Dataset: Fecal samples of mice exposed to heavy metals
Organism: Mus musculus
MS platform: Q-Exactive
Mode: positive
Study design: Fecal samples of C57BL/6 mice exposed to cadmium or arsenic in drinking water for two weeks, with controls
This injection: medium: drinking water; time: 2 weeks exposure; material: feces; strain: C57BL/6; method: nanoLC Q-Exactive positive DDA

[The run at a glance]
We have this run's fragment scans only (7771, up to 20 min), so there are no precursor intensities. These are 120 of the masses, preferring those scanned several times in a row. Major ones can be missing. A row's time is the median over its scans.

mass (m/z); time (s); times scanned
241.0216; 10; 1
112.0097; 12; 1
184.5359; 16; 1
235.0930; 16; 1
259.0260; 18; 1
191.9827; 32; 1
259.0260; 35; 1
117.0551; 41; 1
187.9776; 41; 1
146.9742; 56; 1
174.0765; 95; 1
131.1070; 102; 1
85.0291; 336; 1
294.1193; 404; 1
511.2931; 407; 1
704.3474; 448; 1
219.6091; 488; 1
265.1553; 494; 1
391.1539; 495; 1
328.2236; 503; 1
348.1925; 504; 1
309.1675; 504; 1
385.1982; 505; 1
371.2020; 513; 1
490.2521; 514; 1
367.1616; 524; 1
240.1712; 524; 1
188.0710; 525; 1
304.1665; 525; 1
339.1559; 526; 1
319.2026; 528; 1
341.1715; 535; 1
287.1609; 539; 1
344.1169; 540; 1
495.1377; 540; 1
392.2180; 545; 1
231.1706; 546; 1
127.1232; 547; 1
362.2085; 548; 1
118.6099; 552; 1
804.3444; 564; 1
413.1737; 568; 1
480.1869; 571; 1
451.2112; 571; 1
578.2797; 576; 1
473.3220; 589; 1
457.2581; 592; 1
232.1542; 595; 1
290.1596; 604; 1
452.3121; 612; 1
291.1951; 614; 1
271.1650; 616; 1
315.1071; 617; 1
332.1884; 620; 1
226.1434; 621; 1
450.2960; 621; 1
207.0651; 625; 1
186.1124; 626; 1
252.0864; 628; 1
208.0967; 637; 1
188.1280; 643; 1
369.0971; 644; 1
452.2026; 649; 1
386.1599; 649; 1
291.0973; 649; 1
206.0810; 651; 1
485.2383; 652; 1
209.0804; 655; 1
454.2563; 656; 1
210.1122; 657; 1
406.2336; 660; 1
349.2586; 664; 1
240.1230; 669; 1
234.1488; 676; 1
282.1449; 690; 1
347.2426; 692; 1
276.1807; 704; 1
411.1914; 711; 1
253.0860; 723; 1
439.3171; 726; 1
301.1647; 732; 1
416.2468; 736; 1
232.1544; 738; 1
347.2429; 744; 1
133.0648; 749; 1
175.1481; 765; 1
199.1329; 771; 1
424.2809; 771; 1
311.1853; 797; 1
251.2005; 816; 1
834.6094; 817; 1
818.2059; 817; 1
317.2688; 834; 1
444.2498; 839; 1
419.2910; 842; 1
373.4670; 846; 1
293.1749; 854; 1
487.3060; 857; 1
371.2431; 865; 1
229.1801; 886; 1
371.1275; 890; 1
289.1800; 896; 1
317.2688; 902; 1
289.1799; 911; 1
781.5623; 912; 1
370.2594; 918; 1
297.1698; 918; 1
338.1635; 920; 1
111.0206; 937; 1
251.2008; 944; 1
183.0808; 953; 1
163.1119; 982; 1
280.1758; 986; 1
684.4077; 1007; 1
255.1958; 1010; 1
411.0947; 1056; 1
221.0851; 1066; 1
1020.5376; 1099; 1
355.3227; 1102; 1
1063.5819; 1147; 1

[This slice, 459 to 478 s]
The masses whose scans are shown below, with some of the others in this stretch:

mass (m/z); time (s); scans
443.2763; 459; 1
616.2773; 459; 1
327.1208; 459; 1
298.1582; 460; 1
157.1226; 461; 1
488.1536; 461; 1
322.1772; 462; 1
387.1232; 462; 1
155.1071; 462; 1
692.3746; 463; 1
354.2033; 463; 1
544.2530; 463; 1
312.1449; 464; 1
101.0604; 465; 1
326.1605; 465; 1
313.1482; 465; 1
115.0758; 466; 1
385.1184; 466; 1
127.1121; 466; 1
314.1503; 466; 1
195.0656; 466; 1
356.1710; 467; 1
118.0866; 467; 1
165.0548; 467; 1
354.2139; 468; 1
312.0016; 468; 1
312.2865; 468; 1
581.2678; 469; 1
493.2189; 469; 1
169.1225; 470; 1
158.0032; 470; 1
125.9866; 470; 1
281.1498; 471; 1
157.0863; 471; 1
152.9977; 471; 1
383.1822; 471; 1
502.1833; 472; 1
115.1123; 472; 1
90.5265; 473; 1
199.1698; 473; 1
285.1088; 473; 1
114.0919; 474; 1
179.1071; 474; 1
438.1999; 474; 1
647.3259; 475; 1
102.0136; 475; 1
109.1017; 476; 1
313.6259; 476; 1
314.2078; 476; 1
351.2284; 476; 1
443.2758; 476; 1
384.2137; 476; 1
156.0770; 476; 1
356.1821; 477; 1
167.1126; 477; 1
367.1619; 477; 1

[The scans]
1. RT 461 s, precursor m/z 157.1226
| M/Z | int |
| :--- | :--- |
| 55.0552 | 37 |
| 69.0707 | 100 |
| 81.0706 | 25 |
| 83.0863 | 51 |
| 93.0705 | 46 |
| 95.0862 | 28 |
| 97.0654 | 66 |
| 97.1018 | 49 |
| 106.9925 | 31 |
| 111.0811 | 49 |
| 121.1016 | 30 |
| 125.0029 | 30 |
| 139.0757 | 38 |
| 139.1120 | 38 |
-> Ion C9H17O2+, likely [M+H]+ of C9H16O2; structure open. (p = 0.99).
Peak assignments: 55.0552 C4H7+; 69.0707 C5H9+; 81.0706 C6H9+; 83.0863 C6H11+; 93.0705 C7H9+; 95.0862 C7H11+; 97.0654 C6H9O+; 97.1018 C7H13+; 111.0811 C7H11O+; 121.1016 C9H13+; 139.1120 C9H15O+

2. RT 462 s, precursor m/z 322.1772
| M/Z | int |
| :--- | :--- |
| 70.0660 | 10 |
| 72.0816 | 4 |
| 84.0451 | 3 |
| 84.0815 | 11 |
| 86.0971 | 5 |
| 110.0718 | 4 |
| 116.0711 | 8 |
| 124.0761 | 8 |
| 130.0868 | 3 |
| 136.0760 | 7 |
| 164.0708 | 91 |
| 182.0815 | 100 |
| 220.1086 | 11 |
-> Tentative composition C16H24N3O4+. (p = 0.79).
Peak assignments: 70.0660 C4H8N+; 72.0816 C4H10N+; 84.0815 C5H10N+; 86.0971 C5H12N+; 110.0718 C5H8N3+; 116.0711 C5H10NO2+; 124.0761 C7H10NO+; 136.0760 C8H10NO+; 164.0708 C9H10NO2+; 182.0815 C9H12NO3+; 220.1086 C11H14N3O2+

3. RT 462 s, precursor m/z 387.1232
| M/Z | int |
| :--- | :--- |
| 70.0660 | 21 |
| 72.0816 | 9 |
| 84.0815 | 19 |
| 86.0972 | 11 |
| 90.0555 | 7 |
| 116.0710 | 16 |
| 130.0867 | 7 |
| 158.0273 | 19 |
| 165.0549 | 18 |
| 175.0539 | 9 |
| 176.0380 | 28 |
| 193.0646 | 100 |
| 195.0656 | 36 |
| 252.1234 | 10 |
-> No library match. Formula: undetermined. Low-mass fragments fit 116.0710 C5H10NO2+, 90.0555 C3H8NO2+, 86.0972 C5H12N+, 84.0815 C5H10N+, 72.0816 C4H10N+, 70.0660 C4H8N+.

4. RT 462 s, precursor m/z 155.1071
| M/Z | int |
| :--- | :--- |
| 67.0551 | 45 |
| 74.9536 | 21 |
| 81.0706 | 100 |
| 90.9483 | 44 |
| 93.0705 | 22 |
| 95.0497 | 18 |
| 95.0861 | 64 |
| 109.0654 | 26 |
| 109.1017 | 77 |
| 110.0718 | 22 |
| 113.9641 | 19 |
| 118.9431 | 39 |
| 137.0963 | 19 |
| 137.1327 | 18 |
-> Ion C9H15O2+, likely [M+H]+ of C9H14O2; structure open. (p = 0.86).
Peak assignments: 67.0551 C5H7+; 81.0706 C6H9+; 93.0705 C7H9+; 95.0497 C6H7O+; 95.0861 C7H11+; 109.0654 C7H9O+; 109.1017 C8H13+; 137.0963 C9H13O+

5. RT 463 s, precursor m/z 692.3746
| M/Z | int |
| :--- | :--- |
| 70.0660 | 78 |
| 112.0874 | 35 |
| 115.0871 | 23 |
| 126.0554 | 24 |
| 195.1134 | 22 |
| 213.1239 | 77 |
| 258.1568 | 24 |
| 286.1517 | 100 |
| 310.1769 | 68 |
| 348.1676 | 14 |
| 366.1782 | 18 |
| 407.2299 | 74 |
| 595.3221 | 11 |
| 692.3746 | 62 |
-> Ion C31H50N9O9+, likely [M+H]+ of C31H49N9O9; structure open. (p = 0.97).
Peak assignments: 70.0660 C4H8N+; 112.0874 C5H10N3+; 115.0871 C5H11N2O+; 126.0554 C6H8NO2+; 195.1134 C10H15N2O2+; 213.1239 C10H17N2O3+; 258.1568 C10H20N5O3+; 310.1769 C15H24N3O4+; 595.3221 C26H43N8O8+; 692.3746 C31H50N9O9+ (precursor)

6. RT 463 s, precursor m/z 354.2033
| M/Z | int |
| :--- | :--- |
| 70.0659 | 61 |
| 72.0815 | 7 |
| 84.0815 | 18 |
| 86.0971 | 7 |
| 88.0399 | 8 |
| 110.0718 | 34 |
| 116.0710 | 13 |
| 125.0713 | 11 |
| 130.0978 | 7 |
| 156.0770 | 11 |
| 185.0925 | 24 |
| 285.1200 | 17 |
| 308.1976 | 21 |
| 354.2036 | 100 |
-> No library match. Formula candidates: C17H28N3O5+ 0.72. If right, neutral C17H27N3O5, [M+H]+. If C17H28N3O5+: assigned ions: 308.1976 C16H26N3O3+, 185.0925 C8H13N2O3+, 156.0770 C6H10N3O2+, 130.0978 C5H12N3O+, 125.0713 C6H9N2O+, 116.0710 C5H10NO2+, 110.0718 C5H8N3+, 88.0399 C3H6NO2+, 86.0971 C5H12N+, 84.0815 C5H10N+, 72.0815 C4H10N+, 70.0659 C4H8N+. Mass differences fit CH2O2 to 308.1976.

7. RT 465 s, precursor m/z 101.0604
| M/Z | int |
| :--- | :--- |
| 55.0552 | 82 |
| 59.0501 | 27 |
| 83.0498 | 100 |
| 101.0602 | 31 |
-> Composition C5H9O2+; not identified further. (p = 1.00).
Peak assignments: 55.0552 C4H7+; 59.0501 C3H7O+; 83.0498 C5H7O+; 101.0602 C5H9O2+ (precursor)

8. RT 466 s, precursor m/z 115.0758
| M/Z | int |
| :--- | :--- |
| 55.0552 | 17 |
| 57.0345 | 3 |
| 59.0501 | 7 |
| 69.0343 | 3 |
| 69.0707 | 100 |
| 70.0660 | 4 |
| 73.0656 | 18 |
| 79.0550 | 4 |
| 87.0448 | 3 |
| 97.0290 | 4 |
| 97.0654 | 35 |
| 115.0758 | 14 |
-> Ion C6H11O2+, likely [M+H]+ of C6H10O2; structure open. (p = 0.99).
Peak assignments: 55.0552 C4H7+; 59.0501 C3H7O+; 69.0707 C5H9+; 73.0656 C4H9O+; 97.0654 C6H9O+; 115.0758 C6H11O2+ (precursor)

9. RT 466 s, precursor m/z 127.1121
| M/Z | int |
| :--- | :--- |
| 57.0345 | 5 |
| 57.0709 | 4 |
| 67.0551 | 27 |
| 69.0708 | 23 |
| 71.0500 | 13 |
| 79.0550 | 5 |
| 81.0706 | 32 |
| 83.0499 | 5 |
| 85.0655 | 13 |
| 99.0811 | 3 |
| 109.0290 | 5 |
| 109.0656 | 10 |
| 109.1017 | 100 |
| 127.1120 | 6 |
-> Composition C8H15O+; not identified further. (p = 1.00).
Peak assignments: 57.0345 C3H5O+; 57.0709 C4H9+; 67.0551 C5H7+; 69.0708 C5H9+; 71.0500 C4H7O+; 79.0550 C6H7+; 81.0706 C6H9+; 83.0499 C5H7O+; 85.0655 C5H9O+; 109.1017 C8H13+; 127.1120 C8H15O+ (precursor)

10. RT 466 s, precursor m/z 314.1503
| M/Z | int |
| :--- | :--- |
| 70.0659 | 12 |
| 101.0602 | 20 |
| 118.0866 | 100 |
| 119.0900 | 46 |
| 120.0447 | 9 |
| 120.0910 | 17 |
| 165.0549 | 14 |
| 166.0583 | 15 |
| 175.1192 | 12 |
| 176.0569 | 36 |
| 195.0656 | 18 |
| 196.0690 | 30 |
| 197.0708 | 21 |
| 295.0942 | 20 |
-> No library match. Formula: undetermined. Low-mass fragments fit 118.0866 C5H12NO2+, 101.0602 C5H9O2+, 70.0659 C4H8N+.

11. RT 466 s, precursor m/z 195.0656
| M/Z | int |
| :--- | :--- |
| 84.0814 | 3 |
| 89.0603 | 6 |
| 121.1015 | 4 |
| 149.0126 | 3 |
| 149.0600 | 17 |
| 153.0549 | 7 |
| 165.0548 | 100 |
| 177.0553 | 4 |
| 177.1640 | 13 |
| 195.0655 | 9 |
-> Composition C10H11O4+; not identified further. (p = 1.00).
Peak assignments: 149.0600 C9H9O2+; 153.0549 C8H9O3+; 165.0548 C9H9O3+; 195.0655 C10H11O4+ (precursor)

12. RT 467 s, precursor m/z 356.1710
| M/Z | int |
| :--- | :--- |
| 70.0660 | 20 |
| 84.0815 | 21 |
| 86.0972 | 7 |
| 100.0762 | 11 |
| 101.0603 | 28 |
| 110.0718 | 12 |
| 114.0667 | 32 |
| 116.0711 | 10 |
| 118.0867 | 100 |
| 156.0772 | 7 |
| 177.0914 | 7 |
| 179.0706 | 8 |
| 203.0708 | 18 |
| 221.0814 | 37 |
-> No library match. Formula: undetermined. Low-mass fragments fit 156.0772 C6H10N3O2+, 118.0867 C5H12NO2+, 116.0711 C5H10NO2+, 101.0603 C5H9O2+, 100.0762 C5H10NO+, 86.0972 C5H12N+, 84.0815 C5H10N+, 70.0660 C4H8N+.

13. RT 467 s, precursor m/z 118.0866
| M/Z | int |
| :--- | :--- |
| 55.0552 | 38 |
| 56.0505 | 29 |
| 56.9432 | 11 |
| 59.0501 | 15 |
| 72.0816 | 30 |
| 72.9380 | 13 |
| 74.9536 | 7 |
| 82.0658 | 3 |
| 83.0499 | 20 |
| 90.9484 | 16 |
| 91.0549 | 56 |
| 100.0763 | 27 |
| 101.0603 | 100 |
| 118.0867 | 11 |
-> Composition C5H12NO2+; not identified further. (p = 1.00).
Peak assignments: 55.0552 C4H7+; 56.0505 C3H6N+; 59.0501 C3H7O+; 72.0816 C4H10N+; 83.0499 C5H7O+; 100.0763 C5H10NO+; 101.0603 C5H9O2+; 118.0867 C5H12NO2+ (precursor)

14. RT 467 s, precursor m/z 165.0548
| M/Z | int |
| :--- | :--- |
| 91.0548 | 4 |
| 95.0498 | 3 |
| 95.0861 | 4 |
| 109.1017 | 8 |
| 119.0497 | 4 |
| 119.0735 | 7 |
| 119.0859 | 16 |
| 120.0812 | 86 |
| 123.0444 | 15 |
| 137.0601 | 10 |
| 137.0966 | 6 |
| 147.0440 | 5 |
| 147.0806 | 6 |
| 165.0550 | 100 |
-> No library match. Formula: undetermined. Mass differences fit CO to 137.0601, C2H2O to 123.0444. Low-mass fragments fit 91.0548 C7H7+.

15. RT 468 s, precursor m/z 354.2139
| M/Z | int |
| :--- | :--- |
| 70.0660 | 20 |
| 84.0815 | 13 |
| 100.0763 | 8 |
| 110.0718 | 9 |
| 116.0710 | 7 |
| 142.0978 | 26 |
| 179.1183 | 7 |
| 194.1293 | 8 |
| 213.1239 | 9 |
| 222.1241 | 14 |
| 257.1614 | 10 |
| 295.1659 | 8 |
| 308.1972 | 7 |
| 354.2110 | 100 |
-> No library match. Formula candidates: C16H28N5O4+ 0.36. Low-mass fragments fit 142.0978 C6H12N3O+, 116.0710 C5H10NO2+, 100.0763 C5H10NO+, 84.0815 C5H10N+, 70.0660 C4H8N+.

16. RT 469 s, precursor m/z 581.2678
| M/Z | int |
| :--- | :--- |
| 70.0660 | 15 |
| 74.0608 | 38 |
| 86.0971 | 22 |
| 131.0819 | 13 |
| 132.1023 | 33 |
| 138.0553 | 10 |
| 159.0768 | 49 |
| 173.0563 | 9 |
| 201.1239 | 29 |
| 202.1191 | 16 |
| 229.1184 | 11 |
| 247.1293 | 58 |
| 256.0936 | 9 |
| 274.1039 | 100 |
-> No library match. Formula: undetermined. Low-mass fragments fit 173.0563 C6H9N2O4+, 159.0768 C6H11N2O3+, 131.0819 C5H11N2O2+, 86.0971 C5H12N+, 74.0608 C3H8NO+, 70.0660 C4H8N+.

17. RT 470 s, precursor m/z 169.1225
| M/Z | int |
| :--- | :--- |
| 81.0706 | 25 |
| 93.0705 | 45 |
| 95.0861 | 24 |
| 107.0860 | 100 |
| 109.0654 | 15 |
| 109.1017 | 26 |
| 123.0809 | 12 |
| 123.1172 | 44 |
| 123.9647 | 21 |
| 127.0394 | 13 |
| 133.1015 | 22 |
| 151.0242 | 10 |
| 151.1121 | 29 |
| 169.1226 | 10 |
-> Ion C10H17O2+, likely [M+H]+ of C10H16O2; structure open. (p = 0.98).
Peak assignments: 81.0706 C6H9+; 93.0705 C7H9+; 95.0861 C7H11+; 107.0860 C8H11+; 109.0654 C7H9O+; 109.1017 C8H13+; 123.0809 C8H11O+; 123.1172 C9H15+; 133.1015 C10H13+; 151.1121 C10H15O+; 169.1226 C10H17O2+ (precursor)

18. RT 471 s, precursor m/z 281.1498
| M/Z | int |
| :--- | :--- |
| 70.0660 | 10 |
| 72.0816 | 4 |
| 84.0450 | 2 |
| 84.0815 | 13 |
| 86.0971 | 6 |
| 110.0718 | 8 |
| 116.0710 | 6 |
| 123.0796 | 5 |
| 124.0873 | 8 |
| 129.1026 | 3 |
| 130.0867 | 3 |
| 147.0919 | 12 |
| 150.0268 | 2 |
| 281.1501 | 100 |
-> Ion C14H21N2O4+, likely [M+H]+ of C14H20N2O4; structure open. A better scan would help confirm this. (p = 0.77).
Peak assignments: 70.0660 C4H8N+; 72.0816 C4H10N+; 84.0450 C4H6NO+; 84.0815 C5H10N+; 86.0971 C5H12N+; 116.0710 C5H10NO2+; 129.1026 C6H13N2O+; 130.0867 C6H12NO2+; 147.0919 C9H11N2+; 281.1501 C14H21N2O4+ (precursor)

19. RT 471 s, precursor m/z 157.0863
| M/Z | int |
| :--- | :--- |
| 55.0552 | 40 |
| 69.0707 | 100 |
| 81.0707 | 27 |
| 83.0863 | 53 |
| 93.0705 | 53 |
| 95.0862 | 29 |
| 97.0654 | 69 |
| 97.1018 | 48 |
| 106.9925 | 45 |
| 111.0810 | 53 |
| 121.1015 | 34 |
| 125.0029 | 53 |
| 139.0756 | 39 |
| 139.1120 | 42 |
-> Composition C8H13O3+; not identified further. (p = 1.00).
Peak assignments: 55.0552 C4H7+; 69.0707 C5H9+; 81.0707 C6H9+; 83.0863 C6H11+; 93.0705 C7H9+; 95.0862 C7H11+; 97.0654 C6H9O+; 111.0810 C7H11O+; 139.0756 C8H11O2+

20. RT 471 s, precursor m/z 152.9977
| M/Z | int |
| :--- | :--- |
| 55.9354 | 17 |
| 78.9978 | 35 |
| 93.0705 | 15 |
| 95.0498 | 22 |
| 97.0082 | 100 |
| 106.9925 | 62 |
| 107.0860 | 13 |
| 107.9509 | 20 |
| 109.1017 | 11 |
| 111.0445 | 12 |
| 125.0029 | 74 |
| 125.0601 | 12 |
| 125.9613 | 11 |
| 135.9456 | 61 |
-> Likely iron adduct ion: FeC4H10ONa+. (p = 0.97)

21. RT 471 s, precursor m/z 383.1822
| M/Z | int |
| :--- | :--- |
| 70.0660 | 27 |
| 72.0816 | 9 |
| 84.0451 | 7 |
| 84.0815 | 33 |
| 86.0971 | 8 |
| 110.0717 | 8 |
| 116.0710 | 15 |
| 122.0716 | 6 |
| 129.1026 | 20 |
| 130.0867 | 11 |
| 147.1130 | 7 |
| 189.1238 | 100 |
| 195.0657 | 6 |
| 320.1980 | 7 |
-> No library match. Formula: undetermined. Low-mass fragments fit 147.1130 C6H15N2O2+, 122.0716 C6H8N3+, 116.0710 C5H10NO2+, 86.0971 C5H12N+, 84.0815 C5H10N+, 84.0451 C4H6NO+, 72.0816 C4H10N+, 70.0660 C4H8N+.

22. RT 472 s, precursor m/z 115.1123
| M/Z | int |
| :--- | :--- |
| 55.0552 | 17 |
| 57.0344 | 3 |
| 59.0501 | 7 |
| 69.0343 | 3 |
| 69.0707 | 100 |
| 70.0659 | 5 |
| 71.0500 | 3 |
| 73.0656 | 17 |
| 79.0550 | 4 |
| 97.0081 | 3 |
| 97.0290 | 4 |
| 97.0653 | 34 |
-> Ion C7H15O+, likely [M+H]+ of C7H14O; structure open. (p = 0.94).
Peak assignments: 55.0552 C4H7+; 59.0501 C3H7O+; 69.0707 C5H9+; 73.0656 C4H9O+

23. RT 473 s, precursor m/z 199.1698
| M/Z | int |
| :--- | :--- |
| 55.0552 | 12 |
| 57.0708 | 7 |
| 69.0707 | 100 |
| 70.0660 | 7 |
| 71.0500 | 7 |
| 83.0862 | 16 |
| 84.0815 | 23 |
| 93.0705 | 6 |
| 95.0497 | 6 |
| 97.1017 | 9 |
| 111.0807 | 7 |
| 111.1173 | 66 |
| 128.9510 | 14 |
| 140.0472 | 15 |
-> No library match. Formula: undetermined. Low-mass fragments fit 111.1173 C8H15+, 97.1017 C7H13+, 83.0862 C6H11+, 71.0500 C4H7O+, 69.0707 C5H9+, 57.0708 C4H9+, 55.0552 C4H7+.

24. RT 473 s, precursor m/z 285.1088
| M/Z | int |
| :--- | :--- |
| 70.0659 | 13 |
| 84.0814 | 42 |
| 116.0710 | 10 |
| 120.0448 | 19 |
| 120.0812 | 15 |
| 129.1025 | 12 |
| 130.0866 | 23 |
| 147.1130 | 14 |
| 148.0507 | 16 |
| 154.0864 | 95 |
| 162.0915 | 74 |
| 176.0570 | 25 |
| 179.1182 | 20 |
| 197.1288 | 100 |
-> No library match. Formula candidates: C12H17N2O6+ 0.67. If right, neutral C12H16N2O6, [M+H]+. If C12H17N2O6+: peaks explained: 197.1288 C10H17N2O2+, 179.1182 C10H15N2O+, 176.0570 C6H10NO5+, 162.0915 C10H12NO+, 154.0864 C8H12NO2+, 130.0866 C6H12NO2+, 129.1025 C6H13N2O+, 120.0812 C8H10N+, 120.0448 C7H6NO+, 116.0710 C5H10NO2+, 84.0814 C5H10N+, 70.0659 C4H8N+.

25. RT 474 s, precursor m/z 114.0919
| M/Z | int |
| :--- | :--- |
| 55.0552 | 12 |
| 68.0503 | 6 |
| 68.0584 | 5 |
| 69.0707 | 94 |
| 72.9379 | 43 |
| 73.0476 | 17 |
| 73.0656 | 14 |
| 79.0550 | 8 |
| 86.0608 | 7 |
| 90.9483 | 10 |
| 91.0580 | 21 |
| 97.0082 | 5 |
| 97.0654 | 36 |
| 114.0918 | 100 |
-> Composition C6H12NO+; not identified further. (p = 1.00).
Peak assignments: 55.0552 C4H7+; 68.0503 C4H6N+; 69.0707 C5H9+; 73.0656 C4H9O+; 79.0550 C6H7+; 86.0608 C4H8NO+; 97.0654 C6H9O+; 114.0918 C6H12NO+ (precursor)

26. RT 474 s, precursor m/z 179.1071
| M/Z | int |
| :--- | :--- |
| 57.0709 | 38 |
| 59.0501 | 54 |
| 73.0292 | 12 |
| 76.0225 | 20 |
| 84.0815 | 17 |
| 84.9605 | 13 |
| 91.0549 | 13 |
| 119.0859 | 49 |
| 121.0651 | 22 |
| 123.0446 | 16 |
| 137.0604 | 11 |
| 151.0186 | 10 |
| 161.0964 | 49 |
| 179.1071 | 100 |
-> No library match. Formula: undetermined. Mass differences fit H2O to 161.0964, C3H6 to 137.0604, C4H8 to 123.0446, C2H4O2 to 119.0859. Low-mass fragments fit 119.0859 C9H11+, 91.0549 C7H7+, 84.0815 C5H10N+, 73.0292 C3H5O2+, 59.0501 C3H7O+, 57.0709 C4H9+.

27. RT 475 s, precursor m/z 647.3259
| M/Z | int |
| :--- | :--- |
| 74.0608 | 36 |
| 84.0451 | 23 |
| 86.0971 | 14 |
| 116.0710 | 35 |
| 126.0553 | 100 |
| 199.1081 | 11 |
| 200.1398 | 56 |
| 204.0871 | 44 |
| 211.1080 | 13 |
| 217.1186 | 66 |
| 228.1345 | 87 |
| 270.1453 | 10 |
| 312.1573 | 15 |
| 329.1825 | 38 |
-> Composition C27H47N6O12+; not identified further. (p = 1.00).
Peak assignments: 74.0608 C3H8NO+; 84.0451 C4H6NO+; 86.0971 C5H12N+; 116.0710 C5H10NO2+; 126.0553 C6H8NO2+; 199.1081 C9H15N2O3+; 200.1398 C9H18N3O2+; 204.0871 C8H14NO5+; 211.1080 C10H15N2O3+; 217.1186 C9H17N2O4+; 228.1345 C10H18N3O3+; 270.1453 C12H20N3O4+; 312.1573 C14H22N3O5+

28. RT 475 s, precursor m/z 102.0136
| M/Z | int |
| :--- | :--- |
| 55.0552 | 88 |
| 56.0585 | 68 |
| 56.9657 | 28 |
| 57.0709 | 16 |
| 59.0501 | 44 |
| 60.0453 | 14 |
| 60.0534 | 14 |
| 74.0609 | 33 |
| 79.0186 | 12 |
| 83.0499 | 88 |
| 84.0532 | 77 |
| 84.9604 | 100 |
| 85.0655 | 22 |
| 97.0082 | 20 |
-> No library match. Formula: undetermined.

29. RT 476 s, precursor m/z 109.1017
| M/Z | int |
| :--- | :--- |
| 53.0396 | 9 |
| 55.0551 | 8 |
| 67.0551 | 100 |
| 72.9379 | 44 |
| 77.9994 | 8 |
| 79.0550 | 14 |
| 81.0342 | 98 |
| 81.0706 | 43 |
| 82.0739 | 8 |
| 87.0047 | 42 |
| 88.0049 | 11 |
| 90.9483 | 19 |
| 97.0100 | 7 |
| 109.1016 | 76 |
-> Composition C8H13+; not identified further.

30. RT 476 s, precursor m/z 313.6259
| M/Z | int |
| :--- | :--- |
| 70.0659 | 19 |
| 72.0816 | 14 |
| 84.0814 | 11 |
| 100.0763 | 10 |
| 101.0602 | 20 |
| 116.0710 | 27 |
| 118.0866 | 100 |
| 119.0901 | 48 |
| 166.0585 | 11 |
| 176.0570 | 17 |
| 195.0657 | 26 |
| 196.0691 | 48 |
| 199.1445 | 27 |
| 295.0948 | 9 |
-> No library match. Formula: undetermined. Low-mass fragments fit 101.0602 C5H9O2+, 100.0763 C5H10NO+, 84.0814 C5H10N+, 72.0816 C4H10N+, 70.0659 C4H8N+.

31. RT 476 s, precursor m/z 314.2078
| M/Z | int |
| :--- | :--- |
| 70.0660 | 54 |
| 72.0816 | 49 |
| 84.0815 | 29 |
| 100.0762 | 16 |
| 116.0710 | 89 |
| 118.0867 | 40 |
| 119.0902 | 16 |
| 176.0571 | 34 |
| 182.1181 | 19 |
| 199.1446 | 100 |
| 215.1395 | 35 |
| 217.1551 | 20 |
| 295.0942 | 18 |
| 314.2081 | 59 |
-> Ion C15H28N3O4+, likely [M+H]+ of C15H27N3O4; structure open. (p = 0.97).
Peak assignments: 70.0660 C4H8N+; 72.0816 C4H10N+; 84.0815 C5H10N+; 100.0762 C5H10NO+; 116.0710 C5H10NO2+; 118.0867 C5H12NO2+; 182.1181 C10H16NO2+; 199.1446 C10H19N2O2+; 215.1395 C10H19N2O3+; 217.1551 C10H21N2O3+; 314.2081 C15H28N3O4+ (precursor)

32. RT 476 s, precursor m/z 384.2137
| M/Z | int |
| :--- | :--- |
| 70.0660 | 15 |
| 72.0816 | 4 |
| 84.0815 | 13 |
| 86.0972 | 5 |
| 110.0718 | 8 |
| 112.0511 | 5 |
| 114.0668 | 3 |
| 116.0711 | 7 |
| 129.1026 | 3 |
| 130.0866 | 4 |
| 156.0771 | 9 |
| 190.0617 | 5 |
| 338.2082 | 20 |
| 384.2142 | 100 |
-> Ion C18H30N3O6+, likely [M+H]+ of C18H29N3O6; structure open. (p = 0.72).
Peak assignments: 70.0660 C4H8N+; 72.0816 C4H10N+; 84.0815 C5H10N+; 86.0972 C5H12N+; 110.0718 C5H8N3+; 112.0511 C4H6N3O+; 114.0668 C4H8N3O+; 116.0711 C5H10NO2+; 129.1026 C6H13N2O+; 130.0866 C6H12NO2+; 156.0771 C6H10N3O2+; 190.0617 C9H8N3O2+; 338.2082 C17H28N3O4+; 384.2142 C18H30N3O6+ (precursor)
Ranked candidates for C18H29N3O6 [M+H]+: CCCNC(=O)C1OC1C(=O)NC(C(=O)N1CCCC1C(=O)O)C(C)CC 0.19; something else 0.81

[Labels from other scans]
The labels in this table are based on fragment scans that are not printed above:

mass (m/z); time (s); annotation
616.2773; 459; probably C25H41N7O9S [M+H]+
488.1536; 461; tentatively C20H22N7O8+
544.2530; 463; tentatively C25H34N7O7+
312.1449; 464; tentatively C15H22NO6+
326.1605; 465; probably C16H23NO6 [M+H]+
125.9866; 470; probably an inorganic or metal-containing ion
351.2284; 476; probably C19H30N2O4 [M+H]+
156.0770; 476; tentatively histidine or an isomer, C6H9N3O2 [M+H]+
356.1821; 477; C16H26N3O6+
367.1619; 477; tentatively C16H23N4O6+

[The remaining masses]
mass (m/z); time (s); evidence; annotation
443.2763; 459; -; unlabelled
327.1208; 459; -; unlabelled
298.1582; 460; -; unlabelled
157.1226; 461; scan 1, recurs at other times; probably C9H16O2 [M+H]+ (perhaps background, or a peak's tail)
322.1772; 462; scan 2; tentatively C16H24N3O4+
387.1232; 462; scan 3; unlabelled
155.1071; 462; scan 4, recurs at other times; probably C9H14O2 [M+H]+ (perhaps background, or a peak's tail)
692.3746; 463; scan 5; probably C31H49N9O9 [M+H]+
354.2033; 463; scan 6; unlabelled
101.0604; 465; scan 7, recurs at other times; C5H9O2+ (perhaps background, or a peak's tail)
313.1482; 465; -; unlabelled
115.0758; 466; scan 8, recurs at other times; probably C6H10O2 [M+H]+ (perhaps background, or a peak's tail)
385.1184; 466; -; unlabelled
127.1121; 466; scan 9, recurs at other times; C8H15O+ (perhaps background, or a peak's tail)
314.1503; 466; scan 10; unlabelled
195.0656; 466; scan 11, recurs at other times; C10H11O4+ (perhaps background, or a peak's tail)
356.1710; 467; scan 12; unlabelled
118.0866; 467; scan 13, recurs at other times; C5H12NO2+ (perhaps background, or a peak's tail)
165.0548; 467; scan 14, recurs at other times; unlabelled (perhaps background, or a peak's tail)
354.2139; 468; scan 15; unlabelled
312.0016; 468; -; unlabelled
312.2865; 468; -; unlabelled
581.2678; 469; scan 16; unlabelled
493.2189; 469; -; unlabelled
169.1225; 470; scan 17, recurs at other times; probably C10H16O2 [M+H]+ (perhaps background, or a peak's tail)
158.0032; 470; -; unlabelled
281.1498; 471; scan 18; probably C14H20N2O4 [M+H]+
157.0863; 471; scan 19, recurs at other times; C8H13O3+ (perhaps background, or a peak's tail)
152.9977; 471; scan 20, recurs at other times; probably an iron adduct ion (perhaps background, or a peak's tail)
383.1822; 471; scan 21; unlabelled
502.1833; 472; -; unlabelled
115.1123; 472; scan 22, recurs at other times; probably C7H14O [M+H]+ (perhaps background, or a peak's tail)
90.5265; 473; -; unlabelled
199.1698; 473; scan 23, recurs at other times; unlabelled (perhaps background, or a peak's tail)
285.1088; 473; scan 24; unlabelled
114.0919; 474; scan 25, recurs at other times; C6H12NO+ (perhaps background, or a peak's tail)
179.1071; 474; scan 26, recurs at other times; unlabelled (perhaps background, or a peak's tail)
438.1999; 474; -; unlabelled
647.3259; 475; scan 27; C27H47N6O12+
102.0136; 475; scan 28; unlabelled
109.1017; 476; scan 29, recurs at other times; probably C8H13+ (perhaps background, or a peak's tail)
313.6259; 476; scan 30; unlabelled
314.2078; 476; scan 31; probably C15H27N3O4 [M+H]+
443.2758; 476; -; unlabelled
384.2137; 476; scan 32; probably C18H29N3O6 [M+H]+
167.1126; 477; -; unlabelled